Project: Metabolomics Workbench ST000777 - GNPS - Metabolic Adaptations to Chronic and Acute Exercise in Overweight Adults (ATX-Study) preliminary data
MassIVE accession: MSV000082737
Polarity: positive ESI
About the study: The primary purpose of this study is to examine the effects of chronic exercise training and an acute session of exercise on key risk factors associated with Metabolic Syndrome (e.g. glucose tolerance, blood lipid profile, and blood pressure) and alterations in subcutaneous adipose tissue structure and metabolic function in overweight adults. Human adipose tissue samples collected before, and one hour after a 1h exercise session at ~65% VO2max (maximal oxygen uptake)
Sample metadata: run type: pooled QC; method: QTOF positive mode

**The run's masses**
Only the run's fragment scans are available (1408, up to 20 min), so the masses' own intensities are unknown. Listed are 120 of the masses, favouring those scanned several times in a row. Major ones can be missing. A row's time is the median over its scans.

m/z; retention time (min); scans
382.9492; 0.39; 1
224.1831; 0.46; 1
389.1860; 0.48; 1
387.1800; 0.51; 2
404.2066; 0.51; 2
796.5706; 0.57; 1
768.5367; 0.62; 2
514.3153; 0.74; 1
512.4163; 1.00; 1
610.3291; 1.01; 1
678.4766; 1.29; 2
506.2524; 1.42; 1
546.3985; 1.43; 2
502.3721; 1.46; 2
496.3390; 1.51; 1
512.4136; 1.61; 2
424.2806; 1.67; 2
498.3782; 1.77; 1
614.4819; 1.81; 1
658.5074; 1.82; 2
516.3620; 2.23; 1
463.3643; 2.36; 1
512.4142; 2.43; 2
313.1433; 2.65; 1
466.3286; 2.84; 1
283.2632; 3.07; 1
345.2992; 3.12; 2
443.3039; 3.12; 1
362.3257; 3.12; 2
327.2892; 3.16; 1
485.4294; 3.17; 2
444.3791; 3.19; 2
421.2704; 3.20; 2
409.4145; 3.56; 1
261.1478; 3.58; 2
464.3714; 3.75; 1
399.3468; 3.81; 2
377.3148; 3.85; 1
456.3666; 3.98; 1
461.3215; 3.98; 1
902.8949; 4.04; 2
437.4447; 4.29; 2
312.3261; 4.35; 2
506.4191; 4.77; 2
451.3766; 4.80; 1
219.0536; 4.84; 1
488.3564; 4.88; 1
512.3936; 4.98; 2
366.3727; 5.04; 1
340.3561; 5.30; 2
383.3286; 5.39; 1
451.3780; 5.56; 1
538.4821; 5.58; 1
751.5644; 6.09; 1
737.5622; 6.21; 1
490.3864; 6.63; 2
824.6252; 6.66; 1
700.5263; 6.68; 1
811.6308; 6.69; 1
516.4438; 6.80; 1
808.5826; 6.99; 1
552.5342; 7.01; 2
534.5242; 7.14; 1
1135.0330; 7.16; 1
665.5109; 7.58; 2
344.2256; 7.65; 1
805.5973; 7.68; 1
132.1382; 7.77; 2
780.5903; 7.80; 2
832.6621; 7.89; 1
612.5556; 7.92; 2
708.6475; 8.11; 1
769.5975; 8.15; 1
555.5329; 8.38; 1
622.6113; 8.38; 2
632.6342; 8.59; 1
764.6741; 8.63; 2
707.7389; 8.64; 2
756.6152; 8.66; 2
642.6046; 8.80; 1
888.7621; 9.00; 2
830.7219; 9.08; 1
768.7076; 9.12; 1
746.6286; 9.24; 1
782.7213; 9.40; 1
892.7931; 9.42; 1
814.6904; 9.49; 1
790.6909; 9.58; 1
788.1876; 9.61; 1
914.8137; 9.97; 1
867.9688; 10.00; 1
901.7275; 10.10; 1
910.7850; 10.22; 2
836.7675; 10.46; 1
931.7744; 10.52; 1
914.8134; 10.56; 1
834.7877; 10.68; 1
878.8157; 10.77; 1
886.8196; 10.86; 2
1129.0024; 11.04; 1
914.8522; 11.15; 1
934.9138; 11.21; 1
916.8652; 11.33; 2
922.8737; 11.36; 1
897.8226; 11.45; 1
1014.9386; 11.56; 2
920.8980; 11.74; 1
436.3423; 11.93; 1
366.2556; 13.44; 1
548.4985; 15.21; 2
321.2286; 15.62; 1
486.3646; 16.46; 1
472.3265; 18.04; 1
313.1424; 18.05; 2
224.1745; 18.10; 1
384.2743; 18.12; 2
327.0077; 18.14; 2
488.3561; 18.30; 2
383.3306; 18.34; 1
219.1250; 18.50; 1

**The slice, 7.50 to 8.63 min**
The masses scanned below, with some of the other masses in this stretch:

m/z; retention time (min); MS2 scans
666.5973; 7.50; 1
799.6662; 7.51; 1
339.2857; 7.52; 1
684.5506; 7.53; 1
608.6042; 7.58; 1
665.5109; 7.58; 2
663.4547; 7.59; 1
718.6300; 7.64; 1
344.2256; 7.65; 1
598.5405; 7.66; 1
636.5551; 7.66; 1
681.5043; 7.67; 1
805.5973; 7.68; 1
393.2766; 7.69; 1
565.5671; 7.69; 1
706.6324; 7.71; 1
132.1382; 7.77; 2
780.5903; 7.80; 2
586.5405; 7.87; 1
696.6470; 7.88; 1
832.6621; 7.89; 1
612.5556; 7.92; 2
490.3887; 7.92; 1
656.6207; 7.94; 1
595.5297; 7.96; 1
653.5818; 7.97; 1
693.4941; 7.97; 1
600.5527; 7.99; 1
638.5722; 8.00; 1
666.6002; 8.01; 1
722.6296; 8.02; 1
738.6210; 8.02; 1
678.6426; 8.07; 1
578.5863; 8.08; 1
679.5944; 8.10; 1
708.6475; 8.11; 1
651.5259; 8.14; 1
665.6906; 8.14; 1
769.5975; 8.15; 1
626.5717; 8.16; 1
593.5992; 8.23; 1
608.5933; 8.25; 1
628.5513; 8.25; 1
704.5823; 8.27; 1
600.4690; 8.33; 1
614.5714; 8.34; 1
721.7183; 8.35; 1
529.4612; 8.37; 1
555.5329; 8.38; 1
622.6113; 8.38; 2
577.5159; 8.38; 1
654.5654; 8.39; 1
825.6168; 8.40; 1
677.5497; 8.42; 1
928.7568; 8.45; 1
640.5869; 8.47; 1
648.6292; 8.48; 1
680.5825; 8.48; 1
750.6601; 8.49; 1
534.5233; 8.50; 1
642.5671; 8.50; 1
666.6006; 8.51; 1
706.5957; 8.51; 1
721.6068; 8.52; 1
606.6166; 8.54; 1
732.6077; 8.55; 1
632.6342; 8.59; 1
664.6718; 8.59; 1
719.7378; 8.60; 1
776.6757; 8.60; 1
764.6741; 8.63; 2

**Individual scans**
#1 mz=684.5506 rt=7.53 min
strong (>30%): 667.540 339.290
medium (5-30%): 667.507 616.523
Tentative composition C43H74NO5+. This scan alone may not settle the call.

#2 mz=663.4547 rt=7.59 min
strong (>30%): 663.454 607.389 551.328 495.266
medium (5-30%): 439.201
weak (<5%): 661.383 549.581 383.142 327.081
[M+H]+ of Tris(2,4-di-tert-butylphenyl)phosphate (C42H63O4P); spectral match. CC(C)(C)c1ccc(OP(=O)(Oc2ccc(C(C)(C)C)cc2C(C)(C)C)Oc2ccc(C(C)(C)C)cc2C(C)(C)C)c(C(C)(C)C)c1. (Organic acids and derivatives / Organic phosphoric acids and derivatives).
Peaks: 663.454: C42H64O4P+ precursor; 607.389: C38H56O4P+ loss of C4H8; 551.328: C34H48O4P+; 495.266: C30H40O4P+; 439.201: C26H32O4P+; 383.142: C22H24O4P+

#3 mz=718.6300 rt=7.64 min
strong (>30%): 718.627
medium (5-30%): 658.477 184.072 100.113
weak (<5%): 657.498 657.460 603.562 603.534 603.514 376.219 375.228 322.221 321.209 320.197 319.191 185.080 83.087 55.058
Small ions: 100.113 C6H14N+, 83.087 C6H11+. No confident formula. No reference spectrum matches.

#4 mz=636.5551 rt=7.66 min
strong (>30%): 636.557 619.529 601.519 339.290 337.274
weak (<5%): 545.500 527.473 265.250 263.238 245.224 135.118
Fragments are those of a diacylglycerol. Mass fits DG 18:1_18:2, C39H70O5, as [M+NH4]+.
Peaks: 636.557: C39H74NO5+ precursor; 619.529: C39H71O5+ loss of NH3; 601.519: C39H69O4+ loss of H2O + NH3; 339.290: C21H39O3+; 337.274: C21H37O3+

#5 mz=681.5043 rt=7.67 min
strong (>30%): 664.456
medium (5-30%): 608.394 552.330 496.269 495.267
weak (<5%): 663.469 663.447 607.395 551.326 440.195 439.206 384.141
Tentative composition C41H70NaO6+. Another ion of the same compound would help confirm this. Much of the strong signal is not assigned to this ion.

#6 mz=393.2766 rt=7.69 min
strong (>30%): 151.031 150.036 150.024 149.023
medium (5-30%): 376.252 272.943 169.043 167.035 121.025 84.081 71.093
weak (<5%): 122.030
Neutral losses: NH3 to 376.252. Ranked ion formulas (unconfirmed): C19H41N2O4S+ 0.87. Assuming C19H41N2O4S+: fragment formulas: 376.252 C19H38NO4S+, 169.043 C7H9N2OS+, 150.036 C8H8NS+, 121.025 C2H5N2O4+, 84.081 C5H10N+. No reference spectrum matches.

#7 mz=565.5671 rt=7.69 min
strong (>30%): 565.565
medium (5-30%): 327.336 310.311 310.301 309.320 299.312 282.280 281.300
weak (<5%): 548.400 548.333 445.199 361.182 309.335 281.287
Likely N-[2-(hexadecanoylamino)ethyl]octadecanamide, CCCCCCCCCCCCCCCCCC(=O)NCCNC(=O)CCCCCCCCCCCCCCC or a close isomer (C36H72N2O2, [M+H]+). Likely class: Fatty Acyls. This scan alone may not settle the call.
Peaks: 565.565: C36H73N2O2+ precursor; 327.336: C20H43N2O+; 310.311: C20H40NO+; 282.280: C18H36NO+

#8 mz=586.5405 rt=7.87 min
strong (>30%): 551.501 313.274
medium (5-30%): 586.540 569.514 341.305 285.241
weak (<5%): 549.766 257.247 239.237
Fragments are those of a diacylglycerol. Mass fits DG 16:0_16:0, C35H68O5, as [M+NH4]+. Branching and the place of the chain on the backbone are not determined.
Peaks: 586.540: C35H72NO5+ precursor; 569.514: C35H69O5+ loss of NH3; 551.501: C35H67O4+ loss of H2O + NH3; 341.305: C21H41O3+; 313.274: C19H37O3+

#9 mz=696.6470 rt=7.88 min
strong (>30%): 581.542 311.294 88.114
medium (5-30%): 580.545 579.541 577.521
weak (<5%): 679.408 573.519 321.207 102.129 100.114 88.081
[M]+ of C43H86NO5; a weak lead is 2-hydroxyethyl-methyl-bis(2-octadecanoyloxyethyl)azanium, CCCCCCCCCCCCCCCCCC(=O)OCC[N+](C)(CCO)CCOC(=O)CCCCCCCCCCCCCCCCC or something close to it.
Peaks: 580.545: C40H70NO+; 311.294: C20H39O2+
Structure candidates, most likely first: 2-hydroxyethyl-methyl-bis(2-octadecanoyloxyethyl)azanium, CCCCCCCCCCCCCCCCCC(=O)OCC[N+](C)(CCO)CCOC(=O)CCCCCCCCCCCCCCCCC as [M]+ (0.41); CCCCCCCCCCCCCCCCCC(=O)OCCN(CCCO)CCOC(=O)CCCCCCCCCCCCCCCCC as [M+H]+ (0.07); something else (0.52)

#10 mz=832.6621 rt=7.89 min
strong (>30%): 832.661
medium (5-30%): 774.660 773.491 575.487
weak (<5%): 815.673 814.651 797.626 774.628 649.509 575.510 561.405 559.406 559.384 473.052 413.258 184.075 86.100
Tentative composition C48H91NNaO8+. Another ion of the same compound would help confirm this.
Peaks: 832.661: C48H91NNaO8+ precursor; 814.651: C48H89NNaO7+ loss of H2O; 649.509: C39H69O7+; 575.487: C33H67O7+; 184.075: C12H10NO+

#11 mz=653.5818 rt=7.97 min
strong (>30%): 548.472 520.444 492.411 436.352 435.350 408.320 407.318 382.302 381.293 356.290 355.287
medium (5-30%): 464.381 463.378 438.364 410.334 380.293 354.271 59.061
The ion is C39H77N2O5+. Another ion of the same compound would help confirm this.

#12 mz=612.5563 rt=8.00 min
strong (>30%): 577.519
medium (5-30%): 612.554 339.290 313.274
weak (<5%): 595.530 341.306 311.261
diacylglycerol; DG 16:0_18:1; C37H70O5; [M+NH4]+. Chain lengths come from the fragments; sn-positions and double-bond positions are open.
Peaks: 612.554: C37H74NO5+ precursor; 595.530: C37H71O5+ loss of NH3; 577.519: C37H69O4+ loss of H2O + NH3; 339.290: C21H39O3+; 313.274: C19H37O3+

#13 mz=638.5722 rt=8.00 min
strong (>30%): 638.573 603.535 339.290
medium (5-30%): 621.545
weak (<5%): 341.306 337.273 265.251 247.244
DG 18:1_18:1, C39H72O5, [M+NH4]+; diacylglycerol by its class-specific fragments. Double-bond positions are not determined.
Peaks: 638.573: C39H76NO5+ precursor; 621.545: C39H73O5+ loss of NH3; 603.535: C39H71O4+ loss of H2O + NH3; 339.290: C21H39O3+

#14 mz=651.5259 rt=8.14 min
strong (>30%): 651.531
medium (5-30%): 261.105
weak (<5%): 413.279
Tentative composition C41H72NaO4+. Another ion of the same compound would help confirm this.

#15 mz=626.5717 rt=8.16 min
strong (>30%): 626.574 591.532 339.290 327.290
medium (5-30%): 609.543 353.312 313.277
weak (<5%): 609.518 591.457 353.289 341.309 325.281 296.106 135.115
The fragments point to diacylglycerol: DG 17:0_18:1, C38H72O5, [M+NH4]+. Double-bond positions are not determined.
Peaks: 626.574: C38H76NO5+ precursor; 609.543: C38H73O5+ loss of NH3; 591.532: C38H71O4+ loss of H2O + NH3; 339.290: C21H39O3+; 327.290: C20H39O3+

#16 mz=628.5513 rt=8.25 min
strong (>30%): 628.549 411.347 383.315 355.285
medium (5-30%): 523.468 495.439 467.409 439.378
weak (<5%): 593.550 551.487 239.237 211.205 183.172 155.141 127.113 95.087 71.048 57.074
Level 3: TG 34:0 | C37H70O6 | [M+NH4]+. Sum composition; the individual chains are not resolved.
Peaks: 628.549: C37H74NO6+ precursor; 495.439: C31H59O4+; 467.409: C29H55O4+; 439.378: C27H51O4+; 411.347: C25H47O4+; 383.315: C23H43O4+; 355.285: C21H39O4+; 211.205: C14H27O+

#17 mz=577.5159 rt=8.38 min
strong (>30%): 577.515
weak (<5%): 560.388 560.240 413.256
The ion is C35H70NaO4+. Another ion of the same compound would help confirm this.

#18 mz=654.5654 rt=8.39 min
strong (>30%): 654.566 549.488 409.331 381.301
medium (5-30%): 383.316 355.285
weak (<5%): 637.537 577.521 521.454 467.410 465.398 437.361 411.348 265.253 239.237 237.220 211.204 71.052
[M+NH4]+ of TG 36:1, C39H72O6 (rule-based lipid annotation). Sum composition; the individual chains are not resolved.
Peaks: 654.566: C39H76NO6+ precursor; 549.488: C35H65O4+; 521.454: C33H61O4+; 409.331: C25H45O4+; 383.316: C23H43O4+; 381.301: C23H41O4+; 355.285: C21H39O4+

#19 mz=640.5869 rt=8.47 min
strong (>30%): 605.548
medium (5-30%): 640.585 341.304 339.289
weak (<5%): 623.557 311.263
DG 18:0_18:1, C39H74O5, [M+NH4]+; diacylglycerol by its class-specific fragments. Chain lengths come from the fragments; sn-positions and double-bond positions are open.
Peaks: 640.585: C39H78NO5+ precursor; 605.548: C39H73O4+ loss of H2O + NH3; 341.304: C21H41O3+; 339.289: C21H39O3+

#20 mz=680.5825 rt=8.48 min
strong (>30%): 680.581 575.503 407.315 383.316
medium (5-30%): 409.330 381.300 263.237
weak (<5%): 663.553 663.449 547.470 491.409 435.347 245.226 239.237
C41H78NO6+; most likely C41H74O6 as [M+NH4]+. No structure assigned. Likely class: Glycerolipids.
Peaks: 680.581: C41H78NO6+ precursor; 575.503: C37H67O4+; 547.470: C35H63O4+; 409.330: C25H45O4+; 407.315: C25H43O4+; 383.316: C23H43O4+; 381.300: C23H41O4+; 263.237: C18H31O+

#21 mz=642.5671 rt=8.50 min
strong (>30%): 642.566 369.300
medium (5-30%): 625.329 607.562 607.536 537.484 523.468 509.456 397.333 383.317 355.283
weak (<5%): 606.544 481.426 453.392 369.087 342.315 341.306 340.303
Level 3: TG 35:0 | C38H72O6 | [M+NH4]+.
Peaks: 642.566: C38H76NO6+ precursor; 606.544: C38H72NO4+ loss of 2 H2O; 509.456: C32H61O4+; 481.426: C30H57O4+; 453.392: C28H53O4+; 397.333: C24H45O4+; 383.317: C23H43O4+; 369.300: C22H41O4+; 355.283: C21H39O4+; 342.315: C24H40N+; 341.306: C21H41O3+

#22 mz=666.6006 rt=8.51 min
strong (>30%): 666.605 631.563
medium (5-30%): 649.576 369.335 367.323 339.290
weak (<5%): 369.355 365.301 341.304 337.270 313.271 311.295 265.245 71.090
Fragments are those of a diacylglycerol. Mass fits DG 18:1_20:1, C41H76O5, as [M+NH4]+.
Peaks: 666.605: C41H80NO5+ precursor; 649.576: C41H77O5+ loss of NH3; 631.563: C41H75O4+ loss of H2O + NH3; 369.335: C23H45O3+; 367.323: C23H43O3+; 339.290: C21H39O3+

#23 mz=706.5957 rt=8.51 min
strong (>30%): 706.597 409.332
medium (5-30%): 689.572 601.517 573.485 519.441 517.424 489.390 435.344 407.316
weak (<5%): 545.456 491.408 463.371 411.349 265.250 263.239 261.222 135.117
triacylglycerol; TG 40:3; C43H76O6; [M+NH4]+.
Peaks: 706.597: C43H80NO6+ precursor; 689.572: C43H77O6+ loss of NH3; 601.517: C39H69O4+; 573.485: C37H65O4+; 545.456: C35H61O4+; 519.441: C33H59O4+; 517.424: C33H57O4+; 491.408: C31H55O4+; 411.349: C25H47O4+; 409.332: C25H45O4+; 407.316: C25H43O4+; 263.239: C18H31O+

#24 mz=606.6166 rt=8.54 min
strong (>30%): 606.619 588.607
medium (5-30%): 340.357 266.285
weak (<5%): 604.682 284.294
The ion is C40H80NO2+. Likely class: Sphingolipids.
Peaks: 606.619: C40H80NO2+ precursor; 588.607: C40H78NO+ loss of H2O; 340.357: C22H46NO+; 284.294: C18H38NO+; 266.285: C18H36N+

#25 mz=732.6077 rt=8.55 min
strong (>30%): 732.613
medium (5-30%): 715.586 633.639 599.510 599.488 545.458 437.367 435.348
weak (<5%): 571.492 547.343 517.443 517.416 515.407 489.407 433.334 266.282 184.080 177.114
Tentative composition C45H82NO6+. This scan alone may not settle the call.
Peaks: 732.613: C45H82NO6+ precursor; 715.586: C45H79O6+ loss of NH3; 599.488: C38H65NO4+•; 571.492: C34H67O6+; 545.458: C35H61O4+; 517.416: C32H55NO4+•; 515.407: C33H55O4+; 435.348: C27H47O4+; 433.334: C27H45O4+

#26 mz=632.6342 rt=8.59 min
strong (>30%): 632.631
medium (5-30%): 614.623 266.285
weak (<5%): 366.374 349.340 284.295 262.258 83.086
The ion is C42H82NO2+.
Peaks: 632.631: C42H82NO2+ precursor; 614.623: C42H80NO+ loss of H2O; 366.374: C24H48NO+; 284.295: C18H38NO+; 266.285: C18H36N+

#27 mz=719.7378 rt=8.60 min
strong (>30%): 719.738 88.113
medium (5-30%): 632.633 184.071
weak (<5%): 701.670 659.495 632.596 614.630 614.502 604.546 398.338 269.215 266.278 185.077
Small ions: 88.113 C5H14N+. Ranked ion formulas (unconfirmed): C47H95N2O2+ 0.39. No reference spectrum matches.

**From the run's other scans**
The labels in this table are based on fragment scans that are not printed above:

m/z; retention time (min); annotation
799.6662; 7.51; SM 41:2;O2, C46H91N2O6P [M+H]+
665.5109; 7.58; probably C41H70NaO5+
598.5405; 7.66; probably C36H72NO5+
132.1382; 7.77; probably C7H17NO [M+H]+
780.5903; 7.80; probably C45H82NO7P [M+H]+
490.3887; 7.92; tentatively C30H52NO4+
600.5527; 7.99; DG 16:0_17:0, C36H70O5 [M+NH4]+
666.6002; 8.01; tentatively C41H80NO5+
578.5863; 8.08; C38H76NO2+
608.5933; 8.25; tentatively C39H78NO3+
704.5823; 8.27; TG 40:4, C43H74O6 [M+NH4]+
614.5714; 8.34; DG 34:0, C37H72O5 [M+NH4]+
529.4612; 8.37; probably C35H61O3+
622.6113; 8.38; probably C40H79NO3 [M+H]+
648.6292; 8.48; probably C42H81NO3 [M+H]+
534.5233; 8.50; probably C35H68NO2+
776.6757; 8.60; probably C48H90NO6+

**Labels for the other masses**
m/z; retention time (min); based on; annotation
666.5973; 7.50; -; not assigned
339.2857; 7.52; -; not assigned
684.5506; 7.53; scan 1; tentatively C43H74NO5+
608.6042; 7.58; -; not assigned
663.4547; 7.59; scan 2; putatively Tris(2,4-di-tert-butylphenyl)phosphate, C42H63O4P [M+H]+, usually a lab contaminant
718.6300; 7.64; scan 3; not assigned
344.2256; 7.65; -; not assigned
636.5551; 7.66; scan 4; DG 18:1_18:2, C39H70O5 [M+NH4]+
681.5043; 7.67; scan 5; tentatively C41H70NaO6+ (the spectrum may be mixed)
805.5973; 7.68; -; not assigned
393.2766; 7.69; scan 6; not assigned
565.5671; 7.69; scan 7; likely N-[2-(hexadecanoylamino)ethyl]octadecanamide or an isomer, C36H72N2O2 [M+H]+, usually a lab contaminant
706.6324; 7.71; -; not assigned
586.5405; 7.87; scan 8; DG 16:0_16:0, C35H68O5 [M+NH4]+
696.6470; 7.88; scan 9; tentatively 2-hydroxyethyl-methyl-bis(2-octadecanoyloxyethyl)azanium or an isomer, C43H86NO5 [M]+, usually a lab contaminant
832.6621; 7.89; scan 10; tentatively C48H91NNaO8+
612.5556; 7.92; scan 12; DG 16:0_18:1, C37H70O5 [M+NH4]+
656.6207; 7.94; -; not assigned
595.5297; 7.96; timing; probably [M+H]+ of the molecule that gives 612.5556 (DG 16:0_18:1)
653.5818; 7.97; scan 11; probably C39H77N2O5+
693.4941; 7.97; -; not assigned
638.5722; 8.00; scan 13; DG 18:1_18:1, C39H72O5 [M+NH4]+
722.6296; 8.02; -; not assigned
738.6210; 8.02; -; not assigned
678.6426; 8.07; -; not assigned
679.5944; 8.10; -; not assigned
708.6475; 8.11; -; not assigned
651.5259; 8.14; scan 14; tentatively C41H72NaO4+
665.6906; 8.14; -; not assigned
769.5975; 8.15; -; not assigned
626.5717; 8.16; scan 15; DG 17:0_18:1, C38H72O5 [M+NH4]+
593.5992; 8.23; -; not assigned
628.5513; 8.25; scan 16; TG 34:0, C37H70O6 [M+NH4]+
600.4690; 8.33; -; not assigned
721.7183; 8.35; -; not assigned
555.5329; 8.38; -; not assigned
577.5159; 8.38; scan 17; probably C35H70NaO4+
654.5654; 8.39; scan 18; TG 36:1, C39H72O6 [M+NH4]+
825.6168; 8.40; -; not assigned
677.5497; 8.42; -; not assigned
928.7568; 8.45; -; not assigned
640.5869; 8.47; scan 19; DG 18:0_18:1, C39H74O5 [M+NH4]+
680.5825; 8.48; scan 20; probably C41H74O6 [M+NH4]+
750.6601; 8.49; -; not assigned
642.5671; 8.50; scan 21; TG 35:0, C38H72O6 [M+NH4]+
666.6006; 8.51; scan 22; DG 18:1_20:1, C41H76O5 [M+NH4]+
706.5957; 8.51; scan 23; TG 40:3, C43H76O6 [M+NH4]+
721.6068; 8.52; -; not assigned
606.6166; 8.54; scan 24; C40H80NO2+
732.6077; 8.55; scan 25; tentatively C45H82NO6+
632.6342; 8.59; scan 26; C42H82NO2+
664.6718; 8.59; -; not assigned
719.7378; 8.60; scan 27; not assigned
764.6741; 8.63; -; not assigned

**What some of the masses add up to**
- At 7.92 min, 2 masses probably come from one molecule, DG 16:0_18:1 (C37H70O5): 612.5556 [M+NH4]+ and 595.5297 [M+H]+.